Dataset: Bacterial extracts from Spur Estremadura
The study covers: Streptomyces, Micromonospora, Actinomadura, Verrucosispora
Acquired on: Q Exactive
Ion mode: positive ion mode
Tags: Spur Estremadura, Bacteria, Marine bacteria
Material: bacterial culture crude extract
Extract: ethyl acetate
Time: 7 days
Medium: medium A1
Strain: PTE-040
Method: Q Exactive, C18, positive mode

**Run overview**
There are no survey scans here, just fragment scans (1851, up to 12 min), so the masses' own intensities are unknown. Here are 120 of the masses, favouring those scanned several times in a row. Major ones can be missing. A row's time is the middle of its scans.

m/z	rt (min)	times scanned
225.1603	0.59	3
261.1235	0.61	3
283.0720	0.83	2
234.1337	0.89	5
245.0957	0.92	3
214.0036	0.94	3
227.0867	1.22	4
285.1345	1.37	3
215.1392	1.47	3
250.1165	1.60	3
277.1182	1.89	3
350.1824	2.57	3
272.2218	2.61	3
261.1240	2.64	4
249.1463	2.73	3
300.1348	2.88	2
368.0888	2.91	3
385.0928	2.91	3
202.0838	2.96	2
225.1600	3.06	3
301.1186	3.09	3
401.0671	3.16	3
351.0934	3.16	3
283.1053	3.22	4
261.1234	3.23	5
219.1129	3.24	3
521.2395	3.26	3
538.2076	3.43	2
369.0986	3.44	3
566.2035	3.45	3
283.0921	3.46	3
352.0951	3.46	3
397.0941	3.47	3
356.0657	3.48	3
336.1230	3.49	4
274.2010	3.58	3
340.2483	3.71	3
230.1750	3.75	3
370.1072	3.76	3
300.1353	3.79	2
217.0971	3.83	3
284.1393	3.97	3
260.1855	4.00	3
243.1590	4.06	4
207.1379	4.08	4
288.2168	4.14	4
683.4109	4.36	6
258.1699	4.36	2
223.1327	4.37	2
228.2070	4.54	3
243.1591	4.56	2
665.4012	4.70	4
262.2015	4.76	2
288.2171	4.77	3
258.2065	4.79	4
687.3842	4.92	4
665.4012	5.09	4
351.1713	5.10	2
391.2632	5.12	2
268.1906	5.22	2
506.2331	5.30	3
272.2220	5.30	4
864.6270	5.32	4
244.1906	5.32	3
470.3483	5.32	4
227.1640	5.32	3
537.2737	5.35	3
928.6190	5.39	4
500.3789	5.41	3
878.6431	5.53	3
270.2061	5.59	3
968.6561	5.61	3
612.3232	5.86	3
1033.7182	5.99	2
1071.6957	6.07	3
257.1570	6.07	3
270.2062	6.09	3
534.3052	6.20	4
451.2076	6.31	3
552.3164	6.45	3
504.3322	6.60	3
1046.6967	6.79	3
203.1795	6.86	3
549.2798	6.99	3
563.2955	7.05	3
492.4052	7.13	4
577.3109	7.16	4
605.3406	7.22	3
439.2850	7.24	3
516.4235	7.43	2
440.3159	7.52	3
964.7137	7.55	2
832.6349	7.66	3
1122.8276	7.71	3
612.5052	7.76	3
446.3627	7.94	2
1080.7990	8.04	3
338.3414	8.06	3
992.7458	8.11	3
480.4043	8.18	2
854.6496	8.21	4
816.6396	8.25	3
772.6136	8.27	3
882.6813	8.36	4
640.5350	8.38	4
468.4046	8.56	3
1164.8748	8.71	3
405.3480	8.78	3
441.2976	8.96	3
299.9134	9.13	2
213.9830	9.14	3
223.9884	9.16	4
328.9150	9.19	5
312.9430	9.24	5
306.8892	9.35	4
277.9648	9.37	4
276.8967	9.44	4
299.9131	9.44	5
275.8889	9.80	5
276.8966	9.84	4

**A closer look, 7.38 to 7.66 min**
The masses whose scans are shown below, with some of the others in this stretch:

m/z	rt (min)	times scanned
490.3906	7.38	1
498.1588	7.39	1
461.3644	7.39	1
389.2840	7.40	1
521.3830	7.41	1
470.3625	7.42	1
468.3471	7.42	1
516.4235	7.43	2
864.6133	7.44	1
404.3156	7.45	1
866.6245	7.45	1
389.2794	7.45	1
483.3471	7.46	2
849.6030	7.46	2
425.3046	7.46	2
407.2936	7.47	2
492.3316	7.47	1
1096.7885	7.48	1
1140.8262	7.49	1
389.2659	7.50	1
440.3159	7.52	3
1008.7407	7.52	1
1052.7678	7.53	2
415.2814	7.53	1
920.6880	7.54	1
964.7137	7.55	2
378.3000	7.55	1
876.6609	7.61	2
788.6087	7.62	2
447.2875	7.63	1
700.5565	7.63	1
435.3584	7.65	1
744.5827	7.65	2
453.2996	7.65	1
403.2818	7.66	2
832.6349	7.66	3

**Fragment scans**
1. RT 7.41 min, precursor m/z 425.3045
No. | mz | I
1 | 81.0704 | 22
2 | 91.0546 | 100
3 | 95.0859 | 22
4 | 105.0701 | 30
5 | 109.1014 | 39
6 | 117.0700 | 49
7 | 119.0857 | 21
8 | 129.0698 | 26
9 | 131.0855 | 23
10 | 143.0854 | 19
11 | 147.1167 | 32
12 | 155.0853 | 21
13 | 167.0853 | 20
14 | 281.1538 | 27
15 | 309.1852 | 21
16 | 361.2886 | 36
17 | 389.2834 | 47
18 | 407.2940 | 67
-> The ion is C28H41O3+.
Peaks:
  407.2940 C28H39O2+ (H2O lost)
  389.2834 C28H37O+ (2 H2O lost)
  361.2886 C27H37+ (CH2O2 + H2O lost)
  309.1852 C21H25O2+ (C7H16O lost)
  281.1538 C19H21O2+ (C9H20O lost)
  167.0853 C13H11+
  155.0853 C12H11+
  147.1167 C11H15+
  143.0854 C11H11+
  131.0855 C10H11+
  129.0698 C10H9+
  119.0857 C9H11+
  117.0700 C9H9+
  109.1014 C8H13+
  105.0701 C8H9+
  95.0859 C7H11+
  91.0546 C7H7+
  81.0704 C6H9+

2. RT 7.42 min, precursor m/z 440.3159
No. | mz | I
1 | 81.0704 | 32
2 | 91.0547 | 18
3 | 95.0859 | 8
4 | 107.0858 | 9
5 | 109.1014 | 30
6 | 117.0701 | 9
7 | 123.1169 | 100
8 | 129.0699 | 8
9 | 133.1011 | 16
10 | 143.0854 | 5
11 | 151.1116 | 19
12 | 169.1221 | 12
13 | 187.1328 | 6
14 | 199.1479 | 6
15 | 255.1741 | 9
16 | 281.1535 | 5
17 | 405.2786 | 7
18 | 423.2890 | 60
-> The ion is C28H42NO3+.
Peaks:
  423.2890 C28H39O3+ (NH3 lost)
  405.2786 C28H37O2+ (H2O + NH3 lost)
  281.1535 C19H21O2+ (C9H21NO lost)
  255.1741 C18H23O+ (C10H19NO2 lost)
  199.1479 C15H19+
  187.1328 C10H19O3+
  169.1221 C10H17O2+
  151.1116 C10H15O+
  143.0854 C11H11+
  133.1011 C10H13+
  129.0699 C10H9+
  123.1169 C9H15+
  117.0701 C9H9+
  109.1014 C8H13+
  107.0858 C8H11+
  95.0859 C7H11+
  91.0547 C7H7+
  81.0704 C6H9+

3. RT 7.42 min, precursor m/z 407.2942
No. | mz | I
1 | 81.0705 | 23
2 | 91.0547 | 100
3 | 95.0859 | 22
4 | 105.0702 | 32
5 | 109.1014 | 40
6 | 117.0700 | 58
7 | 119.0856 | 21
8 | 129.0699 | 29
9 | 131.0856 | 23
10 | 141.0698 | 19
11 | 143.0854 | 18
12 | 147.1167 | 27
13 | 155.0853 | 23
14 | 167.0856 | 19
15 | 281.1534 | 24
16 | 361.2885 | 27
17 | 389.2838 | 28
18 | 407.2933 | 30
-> Ion formula probably C28H39O2+.
Peaks:
  407.2933 C28H39O2+ (precursor)
  389.2838 C28H37O+ (H2O lost)
  361.2885 C27H37+ (CH2O2 lost)
  281.1534 C19H21O2+ (C9H18 lost)
  167.0856 C13H11+
  155.0853 C12H11+
  147.1167 C11H15+
  143.0854 C11H11+
  141.0698 C11H9+
  131.0856 C10H11+
  129.0699 C10H9+
  119.0856 C9H11+
  117.0700 C9H9+
  109.1014 C8H13+
  105.0702 C8H9+
  95.0859 C7H11+
  91.0547 C7H7+
  81.0705 C6H9+

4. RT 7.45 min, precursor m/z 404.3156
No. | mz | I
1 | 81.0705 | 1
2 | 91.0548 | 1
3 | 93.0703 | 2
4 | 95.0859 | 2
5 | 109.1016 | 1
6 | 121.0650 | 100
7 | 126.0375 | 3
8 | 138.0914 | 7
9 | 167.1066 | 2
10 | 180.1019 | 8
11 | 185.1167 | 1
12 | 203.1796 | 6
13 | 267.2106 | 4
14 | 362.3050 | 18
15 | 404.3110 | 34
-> Ion C25H42NO3+, likely [M+H]+ of C25H41NO3; structure open.
Peaks:
  404.3110 C25H42NO3+ (precursor)
  362.3050 C23H40NO2+ (C2H2O lost)
  203.1796 C15H23+
  180.1019 C10H14NO2+
  138.0914 C8H12NO+
  121.0650 C8H9O+

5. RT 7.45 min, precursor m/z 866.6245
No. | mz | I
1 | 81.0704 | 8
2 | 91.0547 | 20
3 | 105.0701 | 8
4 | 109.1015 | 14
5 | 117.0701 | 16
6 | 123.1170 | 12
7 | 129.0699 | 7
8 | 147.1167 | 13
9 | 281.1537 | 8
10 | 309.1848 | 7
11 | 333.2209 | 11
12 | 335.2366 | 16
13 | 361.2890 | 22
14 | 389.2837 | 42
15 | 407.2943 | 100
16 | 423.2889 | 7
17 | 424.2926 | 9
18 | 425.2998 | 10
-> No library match. Formula: undetermined. Small ions: 147.1167 C11H15+, 129.0699 C10H9+, 123.1170 C9H15+, 117.0701 C9H9+, 109.1015 C8H13+, 105.0701 C8H9+, 91.0547 C7H7+, 81.0704 C6H9+.

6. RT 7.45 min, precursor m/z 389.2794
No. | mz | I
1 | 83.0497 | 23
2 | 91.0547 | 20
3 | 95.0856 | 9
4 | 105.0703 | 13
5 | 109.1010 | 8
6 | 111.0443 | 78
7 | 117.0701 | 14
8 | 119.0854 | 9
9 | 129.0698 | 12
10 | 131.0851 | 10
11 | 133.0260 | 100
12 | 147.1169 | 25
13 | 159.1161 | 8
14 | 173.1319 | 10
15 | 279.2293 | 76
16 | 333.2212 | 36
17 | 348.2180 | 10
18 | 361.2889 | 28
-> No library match. Formula: undetermined. Small ions: 173.1319 C13H17+, 147.1169 C11H15+, 131.0851 C10H11+, 129.0698 C10H9+, 119.0854 C9H11+, 117.0701 C9H9+, 111.0443 C6H7O2+, 109.1010 C8H13+, 105.0703 C8H9+, 95.0856 C7H11+, 91.0547 C7H7+, 83.0497 C5H7O+.

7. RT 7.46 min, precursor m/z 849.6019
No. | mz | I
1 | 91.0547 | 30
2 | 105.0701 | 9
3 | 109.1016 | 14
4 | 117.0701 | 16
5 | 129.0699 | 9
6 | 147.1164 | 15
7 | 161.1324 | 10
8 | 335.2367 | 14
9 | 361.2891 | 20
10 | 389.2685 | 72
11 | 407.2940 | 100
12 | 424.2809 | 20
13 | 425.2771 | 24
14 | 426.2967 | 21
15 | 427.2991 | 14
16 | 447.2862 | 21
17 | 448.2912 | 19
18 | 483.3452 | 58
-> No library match. Formula: undetermined. Small ions: 161.1324 C12H17+, 147.1164 C11H15+, 129.0699 C10H9+, 117.0701 C9H9+, 109.1016 C8H13+, 105.0701 C8H9+, 91.0547 C7H7+.

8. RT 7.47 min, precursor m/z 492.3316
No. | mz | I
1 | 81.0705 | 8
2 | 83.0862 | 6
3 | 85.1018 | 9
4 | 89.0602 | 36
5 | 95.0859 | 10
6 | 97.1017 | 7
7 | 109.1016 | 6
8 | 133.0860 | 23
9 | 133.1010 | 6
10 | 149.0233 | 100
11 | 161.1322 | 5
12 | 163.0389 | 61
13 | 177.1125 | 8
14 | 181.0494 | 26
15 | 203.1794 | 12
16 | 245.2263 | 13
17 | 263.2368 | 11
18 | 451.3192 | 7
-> Ion C28H46NO6+, likely [M+NH4]+ of C28H42O6; structure open.
Peaks:
  263.2368 C18H31O+
  245.2263 C18H29+
  203.1794 C15H23+
  181.0494 C9H9O4+
  163.0389 C9H7O3+
  161.1322 C12H17+
  149.0233 C8H5O3+
  133.1010 C10H13+
  109.1016 C8H13+
  97.1017 C7H13+
  95.0859 C7H11+
  85.1018 C6H13+
  83.0862 C6H11+
  81.0705 C6H9+

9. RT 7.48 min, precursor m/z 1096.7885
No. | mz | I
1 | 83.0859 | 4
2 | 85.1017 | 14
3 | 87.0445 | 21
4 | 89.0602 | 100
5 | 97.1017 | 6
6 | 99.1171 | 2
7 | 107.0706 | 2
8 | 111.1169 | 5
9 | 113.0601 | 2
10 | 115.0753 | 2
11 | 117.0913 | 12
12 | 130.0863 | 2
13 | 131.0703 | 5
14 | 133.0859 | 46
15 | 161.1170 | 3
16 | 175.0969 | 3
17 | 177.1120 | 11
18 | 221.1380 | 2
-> Ion C54H114NO20+, likely [M+NH4]+ of C54H110O20; structure open. A better scan would help confirm this.
Ranked candidates for C54H110O20 [M+NH4]+:
  CCCCCCCCCCCCCCCCOCCOCCOCCOCCOCCOCCOCCOCCOCCOCCOCCOCCOCCOCCOCCOCCOCCOCCOCCO, p=26%
  none of these, p=74%
Peaks:
  177.1120 C8H17O4+
  133.0859 C6H13O3+
  131.0703 C6H11O3+
  117.0913 C6H13O2+
  111.1169 C8H15+
  97.1017 C7H13+
  89.0602 C4H9O2+
  87.0445 C4H7O2+
  85.1017 C6H13+
  83.0859 C6H11+

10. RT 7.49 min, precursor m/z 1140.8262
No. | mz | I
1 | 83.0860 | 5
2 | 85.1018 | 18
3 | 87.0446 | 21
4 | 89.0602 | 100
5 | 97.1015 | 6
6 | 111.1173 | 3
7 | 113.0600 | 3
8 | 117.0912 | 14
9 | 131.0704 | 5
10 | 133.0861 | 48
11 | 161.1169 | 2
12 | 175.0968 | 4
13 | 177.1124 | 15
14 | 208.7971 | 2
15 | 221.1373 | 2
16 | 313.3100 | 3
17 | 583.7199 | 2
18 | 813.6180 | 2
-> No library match. Formula: undetermined. Small ions: 133.0861 C6H13O3+, 131.0704 C6H11O3+, 117.0912 C6H13O2+, 97.1015 C7H13+, 89.0602 C4H9O2+, 87.0446 C4H7O2+, 83.0860 C6H11+.

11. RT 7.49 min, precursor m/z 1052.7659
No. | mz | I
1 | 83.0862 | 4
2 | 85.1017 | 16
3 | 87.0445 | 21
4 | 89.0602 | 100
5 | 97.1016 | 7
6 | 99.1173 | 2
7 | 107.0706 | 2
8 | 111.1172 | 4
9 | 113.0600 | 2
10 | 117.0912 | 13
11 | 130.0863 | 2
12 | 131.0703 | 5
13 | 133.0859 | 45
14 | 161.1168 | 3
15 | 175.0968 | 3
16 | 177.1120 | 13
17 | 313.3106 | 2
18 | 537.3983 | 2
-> Tentatively CCCCCCCCCCCCCCCCOCCOCCOCCOCCOCCOCCOCCOCCOCCOCCOCCOCCOCCOCCOCCOCCOCCOCCO or a related isomer (C52H106O19, [M+NH4]+).
Peaks:
  177.1120 C8H17O4+
  133.0859 C6H13O3+
  131.0703 C6H11O3+
  117.0912 C6H13O2+
  97.1016 C7H13+
  89.0602 C4H9O2+
  87.0445 C4H7O2+
  85.1017 C6H13+
  83.0862 C6H11+

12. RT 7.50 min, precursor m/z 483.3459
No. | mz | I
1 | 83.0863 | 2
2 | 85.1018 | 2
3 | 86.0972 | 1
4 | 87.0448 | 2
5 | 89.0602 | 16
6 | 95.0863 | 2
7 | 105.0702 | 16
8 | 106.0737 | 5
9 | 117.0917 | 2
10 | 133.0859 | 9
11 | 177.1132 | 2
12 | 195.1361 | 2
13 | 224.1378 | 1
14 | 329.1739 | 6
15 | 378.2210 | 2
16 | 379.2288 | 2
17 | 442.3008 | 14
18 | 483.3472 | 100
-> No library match. Formula: undetermined. Small ions: 133.0859 C6H13O3+, 105.0702 C8H9+, 89.0602 C4H9O2+.

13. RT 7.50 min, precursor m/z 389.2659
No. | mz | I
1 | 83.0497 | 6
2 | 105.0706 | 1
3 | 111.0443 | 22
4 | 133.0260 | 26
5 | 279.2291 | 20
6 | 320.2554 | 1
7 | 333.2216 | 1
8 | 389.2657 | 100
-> Ion C22H38NaO4+, likely [M+Na]+ of C22H38O4; structure open.
Ranked candidates for C22H38O4 [M+Na]+:
  CCCCCCCCCCCCCCCC(=O)OCc1ccc(CO)o1 (in silico), p=15%
  none of these, p=85%
Peaks:
  389.2657 C22H38NaO4+ (precursor)
  279.2291 C16H32NaO2+ (C6H6O2 lost)
  133.0260 C6H6NaO2+
  111.0443 C6H7O2+
  83.0497 C5H7O+

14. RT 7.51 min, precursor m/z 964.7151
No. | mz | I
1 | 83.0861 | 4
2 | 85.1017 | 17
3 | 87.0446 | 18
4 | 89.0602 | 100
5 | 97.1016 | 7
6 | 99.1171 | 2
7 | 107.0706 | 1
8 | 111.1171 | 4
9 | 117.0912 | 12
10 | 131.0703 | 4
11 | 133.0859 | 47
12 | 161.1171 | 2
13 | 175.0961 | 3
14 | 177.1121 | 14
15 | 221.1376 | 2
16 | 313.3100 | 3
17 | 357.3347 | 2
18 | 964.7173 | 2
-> Ion C48H102NO17+, likely [M+NH4]+ of C48H98O17; structure open.
Peaks:
  964.7173 C48H102NO17+ (precursor)
  177.1121 C8H17O4+
  133.0859 C6H13O3+
  131.0703 C6H11O3+
  117.0912 C6H13O2+
  97.1016 C7H13+
  89.0602 C4H9O2+
  87.0446 C4H7O2+
  85.1017 C6H13+
  83.0861 C6H11+

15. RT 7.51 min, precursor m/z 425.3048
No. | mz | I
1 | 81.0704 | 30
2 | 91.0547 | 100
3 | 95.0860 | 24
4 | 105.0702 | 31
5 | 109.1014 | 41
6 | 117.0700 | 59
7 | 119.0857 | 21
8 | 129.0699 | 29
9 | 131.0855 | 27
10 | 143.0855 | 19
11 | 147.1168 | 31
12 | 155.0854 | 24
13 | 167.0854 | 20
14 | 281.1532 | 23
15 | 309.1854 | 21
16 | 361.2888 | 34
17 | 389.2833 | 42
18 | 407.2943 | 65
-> The ion is C28H41O3+.
Peaks:
  407.2943 C28H39O2+ (H2O lost)
  389.2833 C28H37O+ (2 H2O lost)
  361.2888 C27H37+ (CH2O2 + H2O lost)
  309.1854 C21H25O2+ (C7H16O lost)
  281.1532 C19H21O2+ (C9H20O lost)
  167.0854 C13H11+
  155.0854 C12H11+
  147.1168 C11H15+
  143.0855 C11H11+
  131.0855 C10H11+
  129.0699 C10H9+
  119.0857 C9H11+
  117.0700 C9H9+
  109.1014 C8H13+
  105.0702 C8H9+
  95.0860 C7H11+
  91.0547 C7H7+
  81.0704 C6H9+

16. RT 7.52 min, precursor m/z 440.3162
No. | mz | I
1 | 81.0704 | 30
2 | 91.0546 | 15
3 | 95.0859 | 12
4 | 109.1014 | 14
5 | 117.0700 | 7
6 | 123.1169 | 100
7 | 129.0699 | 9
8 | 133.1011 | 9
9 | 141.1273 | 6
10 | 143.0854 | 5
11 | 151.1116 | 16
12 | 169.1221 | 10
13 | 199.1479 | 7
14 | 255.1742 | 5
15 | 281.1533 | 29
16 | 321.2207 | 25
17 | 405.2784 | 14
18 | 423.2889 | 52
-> The ion is C28H42NO3+.
Peaks:
  423.2889 C28H39O3+ (NH3 lost)
  405.2784 C28H37O2+ (H2O + NH3 lost)
  321.2207 C23H29O+ (C5H13NO2 lost)
  281.1533 C19H21O2+ (C9H21NO lost)
  255.1742 C18H23O+ (C10H19NO2 lost)
  199.1479 C15H19+
  169.1221 C10H17O2+
  151.1116 C10H15O+
  143.0854 C11H11+
  141.1273 C9H17O+
  133.1011 C10H13+
  129.0699 C10H9+
  123.1169 C9H15+
  117.0700 C9H9+
  109.1014 C8H13+
  95.0859 C7H11+
  91.0546 C7H7+
  81.0704 C6H9+

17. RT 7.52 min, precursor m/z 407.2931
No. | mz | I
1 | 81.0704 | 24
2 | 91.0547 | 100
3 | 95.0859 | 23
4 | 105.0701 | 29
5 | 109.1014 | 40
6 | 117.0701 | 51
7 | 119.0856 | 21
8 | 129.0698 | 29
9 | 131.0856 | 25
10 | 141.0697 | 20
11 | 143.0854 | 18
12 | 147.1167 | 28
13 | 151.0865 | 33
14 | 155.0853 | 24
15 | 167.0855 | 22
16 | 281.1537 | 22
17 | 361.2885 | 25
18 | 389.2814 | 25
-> Ion formula probably C28H39O2+.
Peaks:
  361.2885 C27H37+ (CH2O2 lost)
  281.1537 C19H21O2+ (C9H18 lost)
  167.0855 C13H11+
  155.0853 C12H11+
  147.1167 C11H15+
  143.0854 C11H11+
  141.0697 C11H9+
  131.0856 C10H11+
  129.0698 C10H9+
  119.0856 C9H11+
  117.0701 C9H9+
  109.1014 C8H13+
  105.0701 C8H9+
  95.0859 C7H11+
  91.0547 C7H7+
  81.0704 C6H9+

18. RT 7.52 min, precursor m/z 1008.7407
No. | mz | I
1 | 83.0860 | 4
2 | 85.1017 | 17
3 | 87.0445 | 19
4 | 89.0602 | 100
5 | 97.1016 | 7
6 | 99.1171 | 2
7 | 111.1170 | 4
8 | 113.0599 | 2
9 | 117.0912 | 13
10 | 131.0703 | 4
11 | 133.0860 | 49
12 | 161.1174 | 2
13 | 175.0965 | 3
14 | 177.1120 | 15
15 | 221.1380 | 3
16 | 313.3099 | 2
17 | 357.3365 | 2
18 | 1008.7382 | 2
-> Tentatively CCCCCCCCCCCCCCCCOCCOCCOCCOCCOCCOCCOCCOCCOCCOCCOCCOCCOCCOCCOCCOCCOCCO or a related isomer (C50H102O18, [M+NH4]+).
Peaks:
  1008.7382 C50H106NO18+ (precursor)
  177.1120 C8H17O4+
  133.0860 C6H13O3+
  131.0703 C6H11O3+
  117.0912 C6H13O2+
  97.1016 C7H13+
  89.0602 C4H9O2+
  87.0445 C4H7O2+
  85.1017 C6H13+

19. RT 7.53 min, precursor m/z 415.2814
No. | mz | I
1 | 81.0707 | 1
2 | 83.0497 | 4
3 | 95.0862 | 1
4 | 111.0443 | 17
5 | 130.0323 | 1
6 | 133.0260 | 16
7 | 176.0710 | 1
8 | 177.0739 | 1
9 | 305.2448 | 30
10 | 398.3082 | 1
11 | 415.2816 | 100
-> Ion C24H40NaO4+, likely [M+Na]+ of C24H40O4; structure open.
Ranked candidates for C24H40O4 [M+Na]+:
  CCCCCCCCC=CCCCCCCCC(=O)OCc1ccc(CO)o1 (in silico), p=17%
  none of these, p=83%
Peaks:
  415.2816 C24H40NaO4+ (precursor)
  305.2448 C18H34NaO2+ (C6H6O2 lost)
  133.0260 C6H6NaO2+
  111.0443 C6H7O2+
  83.0497 C5H7O+

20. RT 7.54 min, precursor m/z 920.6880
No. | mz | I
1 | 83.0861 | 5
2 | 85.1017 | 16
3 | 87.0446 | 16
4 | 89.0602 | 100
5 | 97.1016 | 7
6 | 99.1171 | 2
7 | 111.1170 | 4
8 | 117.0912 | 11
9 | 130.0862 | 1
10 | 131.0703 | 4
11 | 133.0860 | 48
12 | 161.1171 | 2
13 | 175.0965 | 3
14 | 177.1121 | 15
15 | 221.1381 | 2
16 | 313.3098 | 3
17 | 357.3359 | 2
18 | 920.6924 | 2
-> Tentatively CCCCCCCCCCCCCCCCOCCOCCOCCOCCOCCOCCOCCOCCOCCOCCOCCOCCOCCOCCOCCO or a related isomer (C46H94O16, [M+NH4]+).
Ranked candidates for C46H94O16 [M+NH4]+:
  CCCCCCCCCCCCCCCCOCCOCCOCCOCCOCCOCCOCCOCCOCCOCCOCCOCCOCCOCCOCCO, p=37%
  none of these, p=63%
Peaks:
  920.6924 C46H98NO16+ (precursor)
  177.1121 C8H17O4+
  133.0860 C6H13O3+
  131.0703 C6H11O3+
  117.0912 C6H13O2+
  97.1016 C7H13+
  89.0602 C4H9O2+
  87.0446 C4H7O2+
  85.1017 C6H13+
  83.0861 C6H11+

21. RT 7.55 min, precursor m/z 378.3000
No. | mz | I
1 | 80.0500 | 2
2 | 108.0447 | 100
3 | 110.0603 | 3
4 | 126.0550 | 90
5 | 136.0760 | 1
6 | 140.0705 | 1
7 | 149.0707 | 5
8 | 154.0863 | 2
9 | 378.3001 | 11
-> The ion is C23H40NO3+.
Peaks:
  378.3001 C23H40NO3+ (precursor)
  126.0550 C6H8NO2+
  108.0447 C6H6NO+

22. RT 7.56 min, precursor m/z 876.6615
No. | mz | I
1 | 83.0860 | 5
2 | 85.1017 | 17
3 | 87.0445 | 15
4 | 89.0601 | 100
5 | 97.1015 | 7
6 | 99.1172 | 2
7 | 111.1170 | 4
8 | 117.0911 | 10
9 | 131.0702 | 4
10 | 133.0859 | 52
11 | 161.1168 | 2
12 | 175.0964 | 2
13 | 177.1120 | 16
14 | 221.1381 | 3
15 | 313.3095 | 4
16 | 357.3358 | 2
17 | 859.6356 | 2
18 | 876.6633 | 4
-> Ion C44H94NO15+, likely [M+NH4]+ of C44H90O15; structure open.
Ranked candidates for C44H90O15 [M+NH4]+:
  CCCCCCCCCCCCCCCCOCCOCCOCCOCCOCCOCCOCCOCCOCCOCCOCCOCCOCCOCCO, p=43%
  none of these, p=57%
Peaks:
  876.6633 C44H94NO15+ (precursor)
  313.3095 C20H41O2+
  177.1120 C8H17O4+
  133.0859 C6H13O3+
  117.0911 C6H13O2+
  97.1015 C7H13+
  89.0601 C4H9O2+
  87.0445 C4H7O2+
  85.1017 C6H13+
  83.0860 C6H11+

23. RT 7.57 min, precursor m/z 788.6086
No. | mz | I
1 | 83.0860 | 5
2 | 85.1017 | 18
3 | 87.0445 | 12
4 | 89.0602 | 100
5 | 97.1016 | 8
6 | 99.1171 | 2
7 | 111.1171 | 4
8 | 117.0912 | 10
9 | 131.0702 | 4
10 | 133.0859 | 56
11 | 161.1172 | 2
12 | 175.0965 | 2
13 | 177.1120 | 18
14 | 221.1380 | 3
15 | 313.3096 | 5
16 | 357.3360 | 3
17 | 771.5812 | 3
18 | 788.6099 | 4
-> Tentatively CCCCCCCCCCCCCCCCOCCOCCOCCOCCOCCOCCOCCOCCOCCOCCOCCOCCO or a related isomer (C40H82O13, [M+NH4]+).
Ranked candidates for C40H82O13 [M+NH4]+:
  CCCCCCCCCCCCCCCCOCCOCCOCCOCCOCCOCCOCCOCCOCCOCCOCCOCCO, p=38%
  CCCCCCCCC(CCCCCC)COCCOCCOCCOCCOCCOCCOCCOCCOCCOCCOCCOCCO, p=5%
  CCCCCCCCCCCCC(CC)COCCOCCOCCOCCOCCOCCOCCOCCOCCOCCOCCOCCO, p=4%
  none of these, p=53%
Peaks:
  788.6099 C40H86NO13+ (precursor)
  313.3096 C20H41O2+
  177.1120 C8H17O4+
  133.0859 C6H13O3+
  117.0912 C6H13O2+
  111.1171 C8H15+
  97.1016 C7H13+
  89.0602 C4H9O2+
  87.0445 C4H7O2+
  85.1017 C6H13+
  83.0860 C6H11+

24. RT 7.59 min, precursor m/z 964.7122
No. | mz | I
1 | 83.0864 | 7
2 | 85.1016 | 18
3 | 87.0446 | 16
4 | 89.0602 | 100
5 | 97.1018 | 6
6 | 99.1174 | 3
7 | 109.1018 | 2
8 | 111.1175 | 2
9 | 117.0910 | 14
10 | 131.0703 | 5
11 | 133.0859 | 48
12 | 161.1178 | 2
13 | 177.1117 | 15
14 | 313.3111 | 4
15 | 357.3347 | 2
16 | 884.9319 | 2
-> Ion C48H102NO17+, likely [M+NH4]+ of C48H98O17; structure open.
Peaks:
  177.1117 C8H17O4+
  133.0859 C6H13O3+
  131.0703 C6H11O3+
  117.0910 C6H13O2+
  97.1018 C7H13+
  89.0602 C4H9O2+
  87.0446 C4H7O2+
  85.1016 C6H13+
  83.0864 C6H11+

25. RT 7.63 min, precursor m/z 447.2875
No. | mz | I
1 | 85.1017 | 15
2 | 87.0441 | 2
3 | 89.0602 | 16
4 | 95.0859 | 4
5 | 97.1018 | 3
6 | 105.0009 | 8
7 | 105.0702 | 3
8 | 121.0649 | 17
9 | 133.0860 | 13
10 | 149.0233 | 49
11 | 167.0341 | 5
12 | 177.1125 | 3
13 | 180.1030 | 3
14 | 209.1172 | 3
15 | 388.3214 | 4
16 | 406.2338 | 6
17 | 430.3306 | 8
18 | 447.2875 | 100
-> Ion formula probably C28H40NaO3+. This ion alone may not settle the call.
Peaks:
  447.2875 C28H40NaO3+ (precursor)
  209.1172 C12H17O3+
  149.0233 C8H5O3+
  121.0649 C8H9O+
  105.0702 C8H9+
  97.1018 C7H13+
  95.0859 C7H11+
  87.0441 C4H7O2+
  85.1017 C6H13+

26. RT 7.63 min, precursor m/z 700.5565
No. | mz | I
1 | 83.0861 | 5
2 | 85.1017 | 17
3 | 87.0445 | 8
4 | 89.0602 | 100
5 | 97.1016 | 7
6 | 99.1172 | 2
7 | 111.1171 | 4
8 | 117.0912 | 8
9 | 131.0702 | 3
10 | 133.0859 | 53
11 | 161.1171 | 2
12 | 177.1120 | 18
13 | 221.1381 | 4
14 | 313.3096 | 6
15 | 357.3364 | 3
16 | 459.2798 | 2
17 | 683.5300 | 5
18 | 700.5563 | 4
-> Tentatively CCCCCCCCCCCCCCCCOCCOCCOCCOCCOCCOCCOCCOCCOCCOCCO or a related isomer (C36H74O11, [M+NH4]+).
Peaks:
  700.5563 C36H78NO11+ (precursor)
  683.5300 C36H75O11+ (NH3 lost)
  313.3096 C20H41O2+
  177.1120 C8H17O4+
  133.0859 C6H13O3+
  117.0912 C6H13O2+
  111.1171 C8H15+
  97.1016 C7H13+
  89.0602 C4H9O2+
  87.0445 C4H7O2+
  85.1017 C6H13+
  83.0861 C6H11+

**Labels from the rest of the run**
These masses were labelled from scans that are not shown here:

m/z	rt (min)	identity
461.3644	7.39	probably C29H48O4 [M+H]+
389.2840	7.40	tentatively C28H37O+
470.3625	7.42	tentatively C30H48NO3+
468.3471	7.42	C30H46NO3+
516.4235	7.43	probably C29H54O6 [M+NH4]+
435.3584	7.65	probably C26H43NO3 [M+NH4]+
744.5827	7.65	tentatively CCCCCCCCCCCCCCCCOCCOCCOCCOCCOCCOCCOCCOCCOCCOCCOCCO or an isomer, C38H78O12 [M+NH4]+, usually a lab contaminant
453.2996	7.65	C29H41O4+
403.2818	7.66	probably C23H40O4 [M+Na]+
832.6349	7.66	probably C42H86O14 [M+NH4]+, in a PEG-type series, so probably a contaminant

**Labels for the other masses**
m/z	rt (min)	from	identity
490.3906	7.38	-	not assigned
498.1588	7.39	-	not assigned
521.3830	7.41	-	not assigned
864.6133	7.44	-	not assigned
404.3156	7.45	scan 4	probably C25H41NO3 [M+H]+
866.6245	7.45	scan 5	not assigned
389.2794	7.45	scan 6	not assigned
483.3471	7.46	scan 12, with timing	probably [M+Na]+ of the molecule that gives 461.3644 (C29H48O4)
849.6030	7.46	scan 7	not assigned
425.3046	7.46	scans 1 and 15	C28H41O3+
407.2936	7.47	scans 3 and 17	tentatively C28H39O2+
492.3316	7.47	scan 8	probably C28H42O6 [M+NH4]+
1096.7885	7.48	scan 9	probably C54H110O20 [M+NH4]+
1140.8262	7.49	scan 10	not assigned
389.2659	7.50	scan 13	probably C22H38O4 [M+Na]+
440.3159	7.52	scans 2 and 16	C28H42NO3+
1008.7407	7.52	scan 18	tentatively CCCCCCCCCCCCCCCCOCCOCCOCCOCCOCCOCCOCCOCCOCCOCCOCCOCCOCCOCCOCCOCCOCCO or an isomer, C50H102O18 [M+NH4]+, usually a lab contaminant
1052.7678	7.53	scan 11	tentatively CCCCCCCCCCCCCCCCOCCOCCOCCOCCOCCOCCOCCOCCOCCOCCOCCOCCOCCOCCOCCOCCOCCOCCO or an isomer, C52H106O19 [M+NH4]+, usually a lab contaminant
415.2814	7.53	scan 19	probably C24H40O4 [M+Na]+
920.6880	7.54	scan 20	tentatively CCCCCCCCCCCCCCCCOCCOCCOCCOCCOCCOCCOCCOCCOCCOCCOCCOCCOCCOCCOCCO or an isomer, C46H94O16 [M+NH4]+, usually a lab contaminant
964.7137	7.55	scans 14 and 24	probably C48H98O17 [M+NH4]+, in a PEG-type series, so probably a contaminant
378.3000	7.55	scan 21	C23H40NO3+
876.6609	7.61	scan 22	probably C44H90O15 [M+NH4]+, in a PEG-type series, so probably a contaminant
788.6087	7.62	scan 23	tentatively CCCCCCCCCCCCCCCCOCCOCCOCCOCCOCCOCCOCCOCCOCCOCCOCCOCCO or an isomer, C40H82O13 [M+NH4]+, usually a lab contaminant
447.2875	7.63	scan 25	tentatively C28H40NaO3+
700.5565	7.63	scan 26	tentatively CCCCCCCCCCCCCCCCOCCOCCOCCOCCOCCOCCOCCOCCOCCOCCO or an isomer, C36H74O11 [M+NH4]+, usually a lab contaminant

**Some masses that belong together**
- At 7.39 min, 2 masses probably come from one molecule, C29H48O4: 461.3644 [M+H]+ and 483.3471 [M+Na]+.